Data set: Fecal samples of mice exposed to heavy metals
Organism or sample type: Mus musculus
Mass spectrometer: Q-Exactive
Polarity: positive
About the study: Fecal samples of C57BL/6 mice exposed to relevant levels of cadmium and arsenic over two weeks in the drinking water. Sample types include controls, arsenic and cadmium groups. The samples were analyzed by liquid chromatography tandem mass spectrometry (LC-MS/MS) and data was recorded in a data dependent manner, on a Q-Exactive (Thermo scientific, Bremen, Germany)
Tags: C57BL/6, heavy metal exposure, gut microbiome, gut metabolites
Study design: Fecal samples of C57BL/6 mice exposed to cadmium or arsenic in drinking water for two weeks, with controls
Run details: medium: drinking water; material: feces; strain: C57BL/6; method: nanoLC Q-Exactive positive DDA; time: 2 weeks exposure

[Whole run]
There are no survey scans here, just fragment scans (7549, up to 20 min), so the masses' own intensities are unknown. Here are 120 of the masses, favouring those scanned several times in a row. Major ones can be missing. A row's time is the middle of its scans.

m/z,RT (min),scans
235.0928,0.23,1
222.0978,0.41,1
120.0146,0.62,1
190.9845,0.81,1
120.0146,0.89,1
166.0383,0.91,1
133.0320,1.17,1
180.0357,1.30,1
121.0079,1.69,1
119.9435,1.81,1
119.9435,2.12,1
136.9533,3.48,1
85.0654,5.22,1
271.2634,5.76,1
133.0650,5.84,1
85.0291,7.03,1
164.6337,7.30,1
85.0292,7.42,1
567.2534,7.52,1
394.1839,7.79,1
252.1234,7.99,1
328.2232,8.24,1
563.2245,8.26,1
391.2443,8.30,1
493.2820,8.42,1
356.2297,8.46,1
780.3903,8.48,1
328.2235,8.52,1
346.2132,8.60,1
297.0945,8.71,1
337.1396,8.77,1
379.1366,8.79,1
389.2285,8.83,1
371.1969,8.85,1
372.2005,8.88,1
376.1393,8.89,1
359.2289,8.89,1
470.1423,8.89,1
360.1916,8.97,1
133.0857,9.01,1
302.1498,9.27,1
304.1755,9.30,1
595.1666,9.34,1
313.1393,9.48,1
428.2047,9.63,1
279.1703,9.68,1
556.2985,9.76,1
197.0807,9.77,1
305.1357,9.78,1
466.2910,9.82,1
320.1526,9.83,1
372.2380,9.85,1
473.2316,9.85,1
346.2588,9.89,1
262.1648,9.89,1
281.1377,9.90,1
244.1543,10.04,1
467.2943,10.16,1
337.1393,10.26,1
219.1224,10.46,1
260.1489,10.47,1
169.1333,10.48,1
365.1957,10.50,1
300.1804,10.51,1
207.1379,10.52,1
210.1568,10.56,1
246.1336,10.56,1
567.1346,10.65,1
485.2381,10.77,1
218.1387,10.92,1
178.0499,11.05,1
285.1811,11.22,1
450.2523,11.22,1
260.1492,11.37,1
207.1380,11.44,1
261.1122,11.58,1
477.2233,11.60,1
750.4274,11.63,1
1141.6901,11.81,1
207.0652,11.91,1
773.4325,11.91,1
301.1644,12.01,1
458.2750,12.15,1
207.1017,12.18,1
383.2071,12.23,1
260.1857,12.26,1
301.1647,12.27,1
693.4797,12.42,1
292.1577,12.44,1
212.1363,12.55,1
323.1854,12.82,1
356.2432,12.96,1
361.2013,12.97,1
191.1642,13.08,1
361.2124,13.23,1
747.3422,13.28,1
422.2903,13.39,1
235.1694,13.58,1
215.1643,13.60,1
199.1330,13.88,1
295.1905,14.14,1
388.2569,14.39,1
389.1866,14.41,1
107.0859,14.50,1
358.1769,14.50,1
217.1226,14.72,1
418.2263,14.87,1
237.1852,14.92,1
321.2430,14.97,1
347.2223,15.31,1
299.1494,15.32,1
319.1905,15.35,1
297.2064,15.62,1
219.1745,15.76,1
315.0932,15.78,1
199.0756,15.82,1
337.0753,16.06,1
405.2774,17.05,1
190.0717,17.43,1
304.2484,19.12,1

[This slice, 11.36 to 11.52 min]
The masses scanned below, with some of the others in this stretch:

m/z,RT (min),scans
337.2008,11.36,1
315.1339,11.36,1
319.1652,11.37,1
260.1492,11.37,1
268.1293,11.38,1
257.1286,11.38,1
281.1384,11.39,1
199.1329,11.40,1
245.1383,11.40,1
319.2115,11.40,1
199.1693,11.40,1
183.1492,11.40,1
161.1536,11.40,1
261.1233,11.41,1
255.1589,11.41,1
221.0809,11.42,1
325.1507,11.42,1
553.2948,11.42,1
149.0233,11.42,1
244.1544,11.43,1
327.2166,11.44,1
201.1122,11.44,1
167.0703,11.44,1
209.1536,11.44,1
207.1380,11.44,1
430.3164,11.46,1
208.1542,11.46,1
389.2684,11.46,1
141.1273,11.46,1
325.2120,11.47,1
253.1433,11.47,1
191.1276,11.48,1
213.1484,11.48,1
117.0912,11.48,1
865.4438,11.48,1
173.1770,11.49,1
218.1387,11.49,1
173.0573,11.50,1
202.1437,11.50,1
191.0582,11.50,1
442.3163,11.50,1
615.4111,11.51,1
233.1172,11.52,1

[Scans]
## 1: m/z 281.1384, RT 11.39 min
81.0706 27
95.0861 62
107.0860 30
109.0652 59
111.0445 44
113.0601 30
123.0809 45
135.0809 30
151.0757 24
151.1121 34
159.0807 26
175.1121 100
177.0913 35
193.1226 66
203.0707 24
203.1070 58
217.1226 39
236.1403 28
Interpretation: Likely formula C15H20O5 ([M+H]+, ion C15H21O5+). Confidence 0.82.
Peak formulas, by exact mass:
  m/z 81.0706 C6H9+
  m/z 95.0861 C7H11+
  m/z 107.0860 C8H11+
  m/z 109.0652 C7H9O+
  m/z 111.0445 C6H7O2+
  m/z 113.0601 C6H9O2+
  m/z 123.0809 C8H11O+
  m/z 135.0809 C9H11O+
  m/z 151.0757 C9H11O2+
  m/z 151.1121 C10H15O+
  m/z 159.0807 C11H11O+
  m/z 175.1121 C12H15O+
  m/z 177.0913 C11H13O2+
  m/z 193.1226 C12H17O2+
  m/z 203.0707 C12H11O3+
  m/z 203.1070 C13H15O2+
  m/z 217.1226 C14H17O2+

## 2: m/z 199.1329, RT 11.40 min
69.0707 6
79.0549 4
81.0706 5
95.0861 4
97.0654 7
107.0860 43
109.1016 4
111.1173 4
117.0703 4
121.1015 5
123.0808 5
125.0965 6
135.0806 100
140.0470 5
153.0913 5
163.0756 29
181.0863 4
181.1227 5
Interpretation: Ion formula C11H19O3+; adduct and structure open. Confidence 0.95.
Peak formulas, by exact mass:
  m/z 69.0707 C5H9+
  m/z 79.0549 C6H7+
  m/z 81.0706 C6H9+
  m/z 97.0654 C6H9O+
  m/z 107.0860 C8H11+
  m/z 109.1016 C8H13+
  m/z 117.0703 C9H9+
  m/z 121.1015 C9H13+
  m/z 123.0808 C8H11O+
  m/z 125.0965 C8H13O+
  m/z 135.0806 C9H11O+
  m/z 153.0913 C9H13O2+
  m/z 181.1227 C11H17O2+

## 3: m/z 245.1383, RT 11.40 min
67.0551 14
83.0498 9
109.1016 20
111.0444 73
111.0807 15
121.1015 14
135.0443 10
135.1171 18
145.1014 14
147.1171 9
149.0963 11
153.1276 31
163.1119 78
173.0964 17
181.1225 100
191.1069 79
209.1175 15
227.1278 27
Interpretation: Likely formula C12H20O5 ([M+H]+, ion C12H21O5+). Confidence 0.97.
Peak formulas, by exact mass:
  m/z 67.0551 C5H7+
  m/z 83.0498 C5H7O+
  m/z 109.1016 C8H13+
  m/z 111.0444 C6H7O2+
  m/z 111.0807 C7H11O+
  m/z 121.1015 C9H13+
  m/z 135.1171 C10H15+
  m/z 145.1014 C11H13+
  m/z 147.1171 C11H15+
  m/z 149.0963 C10H13O+
  m/z 153.1276 C10H17O+
  m/z 163.1119 C11H15O+
  m/z 173.0964 C12H13O+
  m/z 181.1225 C11H17O2+
  m/z 191.1069 C12H15O2+
  m/z 209.1175 C12H17O3+
  m/z 227.1278 C12H19O4+
Candidates for C12H20O5 [M+H]+, with the chance of each:
  0.18 4-Oxododecanedioic acid, O=C(O)CCCCCCCC(=O)CCC(=O)O
  0.82 other

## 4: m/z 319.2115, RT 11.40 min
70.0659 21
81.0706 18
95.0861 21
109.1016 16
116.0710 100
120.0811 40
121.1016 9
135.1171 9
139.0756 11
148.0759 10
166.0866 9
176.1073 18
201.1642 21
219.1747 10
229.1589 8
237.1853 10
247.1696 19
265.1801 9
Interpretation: Low-mass fragments fit 120.0811 C8H10N+, 116.0710 C5H10NO2+, 109.1016 C8H13+, 95.0861 C7H11+, 81.0706 C6H9+, 70.0659 C4H8N+.

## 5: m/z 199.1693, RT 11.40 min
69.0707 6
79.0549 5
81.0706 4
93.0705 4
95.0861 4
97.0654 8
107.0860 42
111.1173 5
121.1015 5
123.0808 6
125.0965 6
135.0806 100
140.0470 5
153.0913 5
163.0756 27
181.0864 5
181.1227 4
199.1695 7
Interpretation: Likely formula C12H22O2 ([M+H]+, ion C12H23O2+). Some main peaks are unassigned, so the spectrum may be mixed.

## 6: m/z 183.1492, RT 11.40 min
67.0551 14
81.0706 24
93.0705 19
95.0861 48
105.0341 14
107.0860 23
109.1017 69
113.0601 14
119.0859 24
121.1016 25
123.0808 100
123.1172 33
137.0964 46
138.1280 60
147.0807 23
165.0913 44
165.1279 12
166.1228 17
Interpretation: Ion formula C10H19N2O+; adduct and structure open. Confidence 0.93.
Peak formulas, by exact mass:
  m/z 67.0551 C5H7+
  m/z 81.0706 C6H9+
  m/z 93.0705 C7H9+
  m/z 95.0861 C7H11+
  m/z 107.0860 C8H11+
  m/z 109.1017 C8H13+
  m/z 119.0859 C9H11+
  m/z 121.1016 C9H13+
  m/z 123.0808 C8H11O+
  m/z 123.1172 C9H15+
  m/z 137.0964 C9H13O+
  m/z 138.1280 C9H16N+
  m/z 166.1228 C10H16NO+

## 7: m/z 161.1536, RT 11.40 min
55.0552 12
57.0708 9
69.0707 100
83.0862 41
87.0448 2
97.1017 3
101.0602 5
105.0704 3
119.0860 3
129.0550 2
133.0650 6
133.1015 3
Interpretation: Likely formula C9H20O2 ([M+H]+, ion C9H21O2+). Confidence 0.98.
Peak formulas, by exact mass:
  m/z 55.0552 C4H7+
  m/z 57.0708 C4H9+
  m/z 69.0707 C5H9+
  m/z 83.0862 C6H11+

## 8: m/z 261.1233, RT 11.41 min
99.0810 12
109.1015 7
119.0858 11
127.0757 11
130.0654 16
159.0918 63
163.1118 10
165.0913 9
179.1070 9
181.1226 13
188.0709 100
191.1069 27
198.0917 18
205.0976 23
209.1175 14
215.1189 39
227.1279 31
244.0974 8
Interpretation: Likely formula C14H16N2O3 ([M+H]+, ion C14H17N2O3+). Confidence 0.99. Likely class: Carboxylic acids and derivatives.
Peak formulas, by exact mass:
  m/z 99.0810 C6H11O+
  m/z 109.1015 C8H13+
  m/z 119.0858 C9H11+
  m/z 127.0757 C7H11O2+
  m/z 130.0654 C9H8N+
  m/z 159.0918 C10H11N2+
  m/z 163.1118 C11H15O+
  m/z 165.0913 C10H13O2+
  m/z 179.1070 C11H15O2+
  m/z 188.0709 C11H10NO2+
  m/z 191.1069 C12H15O2+
  m/z 198.0917 C13H12NO+
  m/z 205.0976 C11H13N2O2+
  m/z 215.1189 C13H15N2O+
  m/z 244.0974 C14H14NO3+

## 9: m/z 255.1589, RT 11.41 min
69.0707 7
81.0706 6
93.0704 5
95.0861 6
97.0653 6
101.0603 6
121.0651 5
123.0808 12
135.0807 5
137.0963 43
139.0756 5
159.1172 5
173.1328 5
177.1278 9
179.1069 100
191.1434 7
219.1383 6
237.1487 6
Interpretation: Likely formula C14H22O4 ([M+H]+, ion C14H23O4+). Confidence 0.91.
Peak formulas, by exact mass:
  m/z 69.0707 C5H9+
  m/z 81.0706 C6H9+
  m/z 93.0704 C7H9+
  m/z 95.0861 C7H11+
  m/z 97.0653 C6H9O+
  m/z 101.0603 C5H9O2+
  m/z 121.0651 C8H9O+
  m/z 123.0808 C8H11O+
  m/z 135.0807 C9H11O+
  m/z 137.0963 C9H13O+
  m/z 139.0756 C8H11O2+
  m/z 159.1172 C12H15+
  m/z 173.1328 C13H17+
  m/z 177.1278 C12H17O+
  m/z 179.1069 C11H15O2+
  m/z 191.1434 C13H19O+
  m/z 219.1383 C14H19O2+
  m/z 237.1487 C14H21O3+

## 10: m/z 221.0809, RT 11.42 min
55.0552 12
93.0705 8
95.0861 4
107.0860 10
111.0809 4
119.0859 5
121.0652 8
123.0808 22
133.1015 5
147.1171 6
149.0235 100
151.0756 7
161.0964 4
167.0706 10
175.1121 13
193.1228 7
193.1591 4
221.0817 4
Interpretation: Ion formula C12H13O4+; adduct and structure open. Confidence 0.99.
Peak formulas, by exact mass:
  m/z 55.0552 C4H7+
  m/z 93.0705 C7H9+
  m/z 107.0860 C8H11+
  m/z 119.0859 C9H11+
  m/z 121.0652 C8H9O+
  m/z 123.0808 C8H11O+
  m/z 133.1015 C10H13+
  m/z 149.0235 C8H5O3+
  m/z 151.0756 C9H11O2+
  m/z 167.0706 C9H11O3+
  m/z 221.0817 C12H13O4+ (precursor)

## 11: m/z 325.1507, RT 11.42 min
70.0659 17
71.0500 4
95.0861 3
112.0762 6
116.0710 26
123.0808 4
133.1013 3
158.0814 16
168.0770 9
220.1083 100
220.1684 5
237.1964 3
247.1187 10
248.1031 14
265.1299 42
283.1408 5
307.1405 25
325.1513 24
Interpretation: Likely formula C14H20N4O5 ([M+H]+, ion C14H21N4O5+). Confidence 0.95. Likely class: Carboxylic acids and derivatives.
Peak formulas, by exact mass:
  m/z 70.0659 C4H8N+
  m/z 112.0762 C6H10NO+
  m/z 116.0710 C5H10NO2+
  m/z 158.0814 C7H12NO3+
  m/z 168.0770 C7H10N3O2+
  m/z 220.1083 C11H14N3O2+
  m/z 247.1187 C12H15N4O2+
  m/z 248.1031 C12H14N3O3+
  m/z 265.1299 C12H17N4O3+
  m/z 283.1408 C12H19N4O4+
  m/z 307.1405 C14H19N4O4+
  m/z 325.1513 C14H21N4O5+ (precursor)

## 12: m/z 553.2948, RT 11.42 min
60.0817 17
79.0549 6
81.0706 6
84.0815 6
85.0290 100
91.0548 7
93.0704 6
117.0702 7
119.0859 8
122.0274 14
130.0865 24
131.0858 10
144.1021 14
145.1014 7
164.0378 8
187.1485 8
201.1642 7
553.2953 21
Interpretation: Low-mass fragments fit 145.1014 C11H13+, 131.0858 C10H11+, 119.0859 C9H11+, 117.0702 C9H9+, 93.0704 C7H9+, 91.0548 C7H7+, 85.0290 C4H5O2+, 84.0815 C5H10N+, 81.0706 C6H9+, 79.0549 C6H7+, 60.0817 C3H10N+. Ranked ion formulas (unconfirmed): C28H45N2O7S+ 0.41.

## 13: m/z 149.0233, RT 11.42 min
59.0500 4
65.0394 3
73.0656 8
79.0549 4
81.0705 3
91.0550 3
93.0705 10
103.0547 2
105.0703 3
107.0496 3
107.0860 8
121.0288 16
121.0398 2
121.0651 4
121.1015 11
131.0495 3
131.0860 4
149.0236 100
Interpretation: Ion formula C8H5O3+; adduct and structure open. This scan alone may not settle the call.

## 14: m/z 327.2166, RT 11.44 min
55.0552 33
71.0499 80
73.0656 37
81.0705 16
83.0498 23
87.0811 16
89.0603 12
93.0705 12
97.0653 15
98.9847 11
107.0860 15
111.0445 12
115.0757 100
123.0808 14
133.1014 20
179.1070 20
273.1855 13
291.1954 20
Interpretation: Ion formula probably C18H31O5+. Confidence 0.63.
Peak formulas, by exact mass:
  m/z 55.0552 C4H7+
  m/z 71.0499 C4H7O+
  m/z 73.0656 C4H9O+
  m/z 81.0705 C6H9+
  m/z 83.0498 C5H7O+
  m/z 87.0811 C5H11O+
  m/z 93.0705 C7H9+
  m/z 97.0653 C6H9O+
  m/z 107.0860 C8H11+
  m/z 111.0445 C6H7O2+
  m/z 115.0757 C6H11O2+
  m/z 123.0808 C8H11O+
  m/z 133.1014 C10H13+
  m/z 179.1070 C11H15O2+
  m/z 273.1855 C18H25O2+
  m/z 291.1954 C18H27O3+

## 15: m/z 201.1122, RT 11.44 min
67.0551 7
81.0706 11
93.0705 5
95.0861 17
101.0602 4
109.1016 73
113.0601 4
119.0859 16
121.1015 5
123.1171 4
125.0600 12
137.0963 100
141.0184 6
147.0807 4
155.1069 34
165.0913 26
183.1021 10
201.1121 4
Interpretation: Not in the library, but it fragments like Azelaic acid (O=C(O)CCCCCCCC(=O)O) offset by +12.0000 = +C. Ion C10H17O4+, neutral C10H16O4. The link is tentative.
Peak formulas, by exact mass:
  m/z 67.0551 C5H7+
  m/z 81.0706 C6H9+
  m/z 93.0705 C7H9+
  m/z 95.0861 C7H11+
  m/z 109.1016 C8H13+
  m/z 119.0859 C9H11+
  m/z 121.1015 C9H13+
  m/z 137.0963 C9H13O+
  m/z 147.0807 C10H11O+
  m/z 155.1069 C9H15O2+
  m/z 165.0913 C10H13O2+
  m/z 183.1021 C10H15O3+
  m/z 201.1121 C10H17O4+ (precursor)

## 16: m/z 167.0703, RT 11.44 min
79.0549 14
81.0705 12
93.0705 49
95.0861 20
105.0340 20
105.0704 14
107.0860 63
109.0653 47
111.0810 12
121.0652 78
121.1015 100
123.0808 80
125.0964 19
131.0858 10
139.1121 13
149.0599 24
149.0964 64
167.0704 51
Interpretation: Likely formula C9H10O3 ([M+H]+, ion C9H11O3+). Confidence 0.78.
Peak formulas, by exact mass:
  m/z 79.0549 C6H7+
  m/z 81.0705 C6H9+
  m/z 93.0705 C7H9+
  m/z 95.0861 C7H11+
  m/z 105.0340 C7H5O+
  m/z 105.0704 C8H9+
  m/z 109.0653 C7H9O+
  m/z 111.0810 C7H11O+
  m/z 121.0652 C8H9O+
  m/z 123.0808 C8H11O+
  m/z 149.0599 C9H9O2+
  m/z 167.0704 C9H11O3+ (precursor)

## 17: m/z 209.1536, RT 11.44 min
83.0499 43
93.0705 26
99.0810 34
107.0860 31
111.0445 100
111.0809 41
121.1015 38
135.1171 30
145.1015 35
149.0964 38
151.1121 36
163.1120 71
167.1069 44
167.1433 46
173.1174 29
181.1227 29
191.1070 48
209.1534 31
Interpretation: Ion formula C13H21O2+; adduct and structure open. Confidence 0.99.
Peak formulas, by exact mass:
  m/z 83.0499 C5H7O+
  m/z 93.0705 C7H9+
  m/z 99.0810 C6H11O+
  m/z 107.0860 C8H11+
  m/z 111.0445 C6H7O2+
  m/z 111.0809 C7H11O+
  m/z 121.1015 C9H13+
  m/z 135.1171 C10H15+
  m/z 145.1015 C11H13+
  m/z 149.0964 C10H13O+
  m/z 151.1121 C10H15O+
  m/z 163.1120 C11H15O+
  m/z 167.1069 C10H15O2+
  m/z 167.1433 C11H19O+
  m/z 181.1227 C11H17O2+
  m/z 209.1534 C13H21O2+ (precursor)

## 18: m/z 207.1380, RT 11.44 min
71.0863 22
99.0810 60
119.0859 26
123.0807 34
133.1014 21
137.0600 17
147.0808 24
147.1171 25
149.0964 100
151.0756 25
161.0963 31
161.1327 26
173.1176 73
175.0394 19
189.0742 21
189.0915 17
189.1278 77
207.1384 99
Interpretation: Likely formula C13H18O2 ([M+H]+, ion C13H19O2+). Confidence 0.74.
Peak formulas, by exact mass:
  m/z 71.0863 C5H11+
  m/z 99.0810 C6H11O+
  m/z 119.0859 C9H11+
  m/z 123.0807 C8H11O+
  m/z 133.1014 C10H13+
  m/z 137.0600 C8H9O2+
  m/z 147.0808 C10H11O+
  m/z 147.1171 C11H15+
  m/z 149.0964 C10H13O+
  m/z 151.0756 C9H11O2+
  m/z 161.0963 C11H13O+
  m/z 161.1327 C12H17+
  m/z 189.1278 C13H17O+
  m/z 207.1384 C13H19O2+ (precursor)
Candidates for C13H18O2 [M+H]+, with the chance of each:
  0.07 4-Oxo-b-ionone, CC(=O)C=CC1=C(C)C(=O)CCC1(C)C
  0.06 CC1=CCC2(O1)C(C)=CC(=O)CC2(C)C
  0.05 3,5,5-trimethyl-4-[(E)-3-oxobut-1-enyl]cyclohex-3-en-1-one, CC(=O)C=CC1=C(C)CC(=O)CC1(C)C
  0.82 other

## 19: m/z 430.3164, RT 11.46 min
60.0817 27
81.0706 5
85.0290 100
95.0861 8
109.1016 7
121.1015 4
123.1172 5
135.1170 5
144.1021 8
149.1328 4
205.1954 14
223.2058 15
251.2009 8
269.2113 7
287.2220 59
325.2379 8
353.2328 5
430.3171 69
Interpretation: acylcarnitine; CAR 16:1;O2; C23H43NO6; [M+H]+. Only the carbons, unsaturation and extra oxygens of the chain are known.
Peak formulas, by exact mass:
  m/z 60.0817 C3H10N+
  m/z 81.0706 C6H9+
  m/z 85.0290 C4H5O2+
  m/z 95.0861 C7H11+
  m/z 109.1016 C8H13+
  m/z 121.1015 C9H13+
  m/z 123.1172 C9H15+
  m/z 135.1170 C10H15+
  m/z 144.1021 C7H14NO2+
  m/z 149.1328 C11H17+
  m/z 205.1954 C15H25+
  m/z 223.2058 C15H27O+
  m/z 251.2009 C16H27O2+
  m/z 269.2113 C16H29O3+
  m/z 287.2220 C16H31O4+
  m/z 325.2379 C19H33O4+
  m/z 353.2328 C20H33O5+
  m/z 430.3171 C23H44NO6+ (precursor)

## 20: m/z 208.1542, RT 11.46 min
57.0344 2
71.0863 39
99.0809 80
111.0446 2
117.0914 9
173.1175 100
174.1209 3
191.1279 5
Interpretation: Tentatively [(2R)-2,3-dihydroxypropyl] hexanoate, CCCCCC(=O)OCC(O)CO (C9H18O4, [M+NH4]+). Confidence 0.53.
Peak formulas, by exact mass:
  m/z 71.0863 C5H11+
  m/z 99.0809 C6H11O+
  m/z 117.0914 C6H13O2+
  m/z 173.1175 C9H17O3+
  m/z 191.1279 C9H19O4+
Candidates for C9H18O4 [M+NH4]+, with the chance of each:
  0.53 [(2R)-2,3-dihydroxypropyl] hexanoate, CCCCCC(=O)OCC(O)CO
  0.47 other

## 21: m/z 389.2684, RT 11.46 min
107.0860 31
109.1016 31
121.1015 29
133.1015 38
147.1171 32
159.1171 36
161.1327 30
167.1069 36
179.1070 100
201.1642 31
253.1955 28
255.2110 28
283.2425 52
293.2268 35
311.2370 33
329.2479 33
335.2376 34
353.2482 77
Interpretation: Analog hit: a known compound | CC(C(O)CC(=O)O)C1CCC2C3C(O)CC4CC(O)CCC4(C)C3CCC12C | [M+H-H2O]+ | delta -2.0157 | -H2. Ion formula C24H37O4+. Treat the relationship as a lead only.
Peak formulas, by exact mass:
  m/z 107.0860 C8H11+
  m/z 109.1016 C8H13+
  m/z 121.1015 C9H13+
  m/z 133.1015 C10H13+
  m/z 147.1171 C11H15+
  m/z 159.1171 C12H15+
  m/z 161.1327 C12H17+
  m/z 167.1069 C10H15O2+
  m/z 179.1070 C11H15O2+
  m/z 201.1642 C15H21+
  m/z 253.1955 C19H25+
  m/z 255.2110 C19H27+
  m/z 283.2425 C21H31+
  m/z 293.2268 C22H29+
  m/z 311.2370 C22H31O+
  m/z 335.2376 C24H31O+
  m/z 353.2482 C24H33O2+

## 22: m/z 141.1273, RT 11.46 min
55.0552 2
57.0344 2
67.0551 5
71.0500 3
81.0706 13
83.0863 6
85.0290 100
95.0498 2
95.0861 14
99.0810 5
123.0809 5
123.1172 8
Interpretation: Likely formula C9H16O ([M+H]+, ion C9H17O+). Some main peaks are unassigned, so the spectrum may be mixed.

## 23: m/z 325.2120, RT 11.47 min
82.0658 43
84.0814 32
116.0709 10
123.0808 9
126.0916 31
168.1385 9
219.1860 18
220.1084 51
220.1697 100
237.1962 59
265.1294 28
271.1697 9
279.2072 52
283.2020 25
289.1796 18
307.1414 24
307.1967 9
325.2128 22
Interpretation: Ion formula C17H29N2O4+; adduct and structure open. Confidence 0.94. Likely class: Carboxylic acids and derivatives.
Peak formulas, by exact mass:
  m/z 82.0658 C5H8N+
  m/z 84.0814 C5H10N+
  m/z 116.0709 C5H10NO2+
  m/z 123.0808 C8H11O+
  m/z 126.0916 C7H12NO+
  m/z 168.1385 C10H18NO+
  m/z 219.1860 C14H23N2+
  m/z 220.1697 C14H22NO+
  m/z 237.1962 C14H25N2O+
  m/z 279.2072 C16H27N2O2+
  m/z 283.2020 C15H27N2O3+
  m/z 325.2128 C17H29N2O4+ (precursor)

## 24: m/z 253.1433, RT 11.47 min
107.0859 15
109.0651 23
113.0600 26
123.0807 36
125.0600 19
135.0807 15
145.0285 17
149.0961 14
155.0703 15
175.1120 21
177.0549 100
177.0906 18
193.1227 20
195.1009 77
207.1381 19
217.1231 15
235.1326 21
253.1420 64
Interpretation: Mass differences fit H2O to 235.1326, 2 H2O to 217.1231, CH2O2 to 207.1381, C2H4O2 to 193.1227. Low-mass fragments fit 113.0600 C6H9O2+, 109.0651 C7H9O+, 107.0859 C8H11+.

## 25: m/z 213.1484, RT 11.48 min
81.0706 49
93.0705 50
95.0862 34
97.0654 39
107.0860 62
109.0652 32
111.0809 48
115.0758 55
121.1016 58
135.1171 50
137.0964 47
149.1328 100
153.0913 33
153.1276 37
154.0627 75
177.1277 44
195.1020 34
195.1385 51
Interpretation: Ion formula C12H21O3+; adduct and structure open. Confidence 1.00.
Peak formulas, by exact mass:
  m/z 81.0706 C6H9+
  m/z 93.0705 C7H9+
  m/z 95.0862 C7H11+
  m/z 97.0654 C6H9O+
  m/z 107.0860 C8H11+
  m/z 109.0652 C7H9O+
  m/z 111.0809 C7H11O+
  m/z 115.0758 C6H11O2+
  m/z 121.1016 C9H13+
  m/z 135.1171 C10H15+
  m/z 137.0964 C9H13O+
  m/z 149.1328 C11H17+
  m/z 153.0913 C9H13O2+
  m/z 153.1276 C10H17O+
  m/z 177.1277 C12H17O+
  m/z 195.1385 C12H19O2+

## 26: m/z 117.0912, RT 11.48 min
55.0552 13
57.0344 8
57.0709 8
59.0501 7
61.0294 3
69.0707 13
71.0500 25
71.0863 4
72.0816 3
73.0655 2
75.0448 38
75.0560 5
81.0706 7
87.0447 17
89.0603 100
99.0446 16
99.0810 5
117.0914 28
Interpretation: Ion formula C6H13O2+; adduct and structure open. Confidence 1.00.
Peak formulas, by exact mass:
  m/z 55.0552 C4H7+
  m/z 57.0344 C3H5O+
  m/z 57.0709 C4H9+
  m/z 59.0501 C3H7O+
  m/z 69.0707 C5H9+
  m/z 71.0500 C4H7O+
  m/z 71.0863 C5H11+
  m/z 75.0448 C3H7O2+
  m/z 81.0706 C6H9+
  m/z 87.0447 C4H7O2+
  m/z 89.0603 C4H9O2+
  m/z 99.0810 C6H11O+
  m/z 117.0914 C6H13O2+ (precursor)

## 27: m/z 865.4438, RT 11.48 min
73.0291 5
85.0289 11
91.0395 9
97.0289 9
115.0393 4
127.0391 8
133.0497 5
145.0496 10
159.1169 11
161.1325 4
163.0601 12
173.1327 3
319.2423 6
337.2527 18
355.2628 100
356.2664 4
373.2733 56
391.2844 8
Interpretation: Low-mass fragments fit 159.1169 C12H15+, 97.0289 C5H5O2+, 91.0395 C3H7O3+, 85.0289 C4H5O2+.

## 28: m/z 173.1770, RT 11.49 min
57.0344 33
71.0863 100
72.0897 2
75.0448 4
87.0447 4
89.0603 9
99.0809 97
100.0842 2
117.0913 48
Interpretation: Unassigned.

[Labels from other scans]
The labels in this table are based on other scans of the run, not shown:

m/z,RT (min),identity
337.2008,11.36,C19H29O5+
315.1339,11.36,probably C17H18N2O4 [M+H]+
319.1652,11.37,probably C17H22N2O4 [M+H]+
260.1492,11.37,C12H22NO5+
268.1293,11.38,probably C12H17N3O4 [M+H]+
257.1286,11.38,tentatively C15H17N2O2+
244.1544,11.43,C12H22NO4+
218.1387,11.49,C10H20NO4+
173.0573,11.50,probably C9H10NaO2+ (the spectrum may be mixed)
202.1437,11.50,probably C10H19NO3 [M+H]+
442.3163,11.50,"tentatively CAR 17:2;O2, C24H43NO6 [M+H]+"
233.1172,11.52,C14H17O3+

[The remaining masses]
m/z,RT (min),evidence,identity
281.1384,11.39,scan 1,probably C15H20O5 [M+H]+
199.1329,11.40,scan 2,C11H19O3+
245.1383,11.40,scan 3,probably C12H20O5 [M+H]+
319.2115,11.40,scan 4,unlabelled
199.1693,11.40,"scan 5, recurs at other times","probably C12H22O2 [M+H]+ (the spectrum may be mixed) (perhaps background, or a peak's tail)"
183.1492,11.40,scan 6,C10H19N2O+
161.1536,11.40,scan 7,probably C9H20O2 [M+H]+
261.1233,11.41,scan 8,probably C14H16N2O3 [M+H]+
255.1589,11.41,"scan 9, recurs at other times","probably C14H22O4 [M+H]+ (perhaps background, or a peak's tail)"
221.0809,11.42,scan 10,C12H13O4+
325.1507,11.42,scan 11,probably C14H20N4O5 [M+H]+
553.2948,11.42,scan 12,unlabelled
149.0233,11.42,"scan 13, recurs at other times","probably C8H5O3+ (perhaps background, or a peak's tail)"
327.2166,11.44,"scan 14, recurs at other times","tentatively C18H31O5+ (perhaps background, or a peak's tail)"
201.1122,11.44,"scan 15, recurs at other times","C10H17O4+ (perhaps background, or a peak's tail)"
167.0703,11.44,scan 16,probably C9H10O3 [M+H]+
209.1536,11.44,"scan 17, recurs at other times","C13H21O2+ (perhaps background, or a peak's tail)"
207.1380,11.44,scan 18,probably C13H18O2 [M+H]+
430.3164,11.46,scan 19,"CAR 16:1;O2, C23H43NO6 [M+H]+"
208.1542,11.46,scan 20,"tentatively [(2R)-2,3-dihydroxypropyl] hexanoate, C9H18O4 [M+NH4]+"
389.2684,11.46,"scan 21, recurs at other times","C24H37O4+ (perhaps background, or a peak's tail)"
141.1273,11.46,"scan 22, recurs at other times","probably C9H16O [M+H]+ (the spectrum may be mixed) (perhaps background, or a peak's tail)"
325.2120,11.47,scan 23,C17H29N2O4+
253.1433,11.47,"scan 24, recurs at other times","unlabelled (perhaps background, or a peak's tail)"
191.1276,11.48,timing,"probably [M+H]+ of the molecule that gives 208.1542 (tentatively [(2R)-2,3-dihydroxypropyl] hexanoate)"
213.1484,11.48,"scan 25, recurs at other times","C12H21O3+ (perhaps background, or a peak's tail)"
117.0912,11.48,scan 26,C6H13O2+
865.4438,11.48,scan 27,unlabelled
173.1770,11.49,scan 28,unlabelled
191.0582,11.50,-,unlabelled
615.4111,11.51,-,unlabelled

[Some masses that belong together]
- At 11.46 min, 2 masses probably come from one molecule, tentatively [(2R)-2,3-dihydroxypropyl] hexanoate (C9H18O4): 208.1542 [M+NH4]+ and 191.1276 [M+H]+.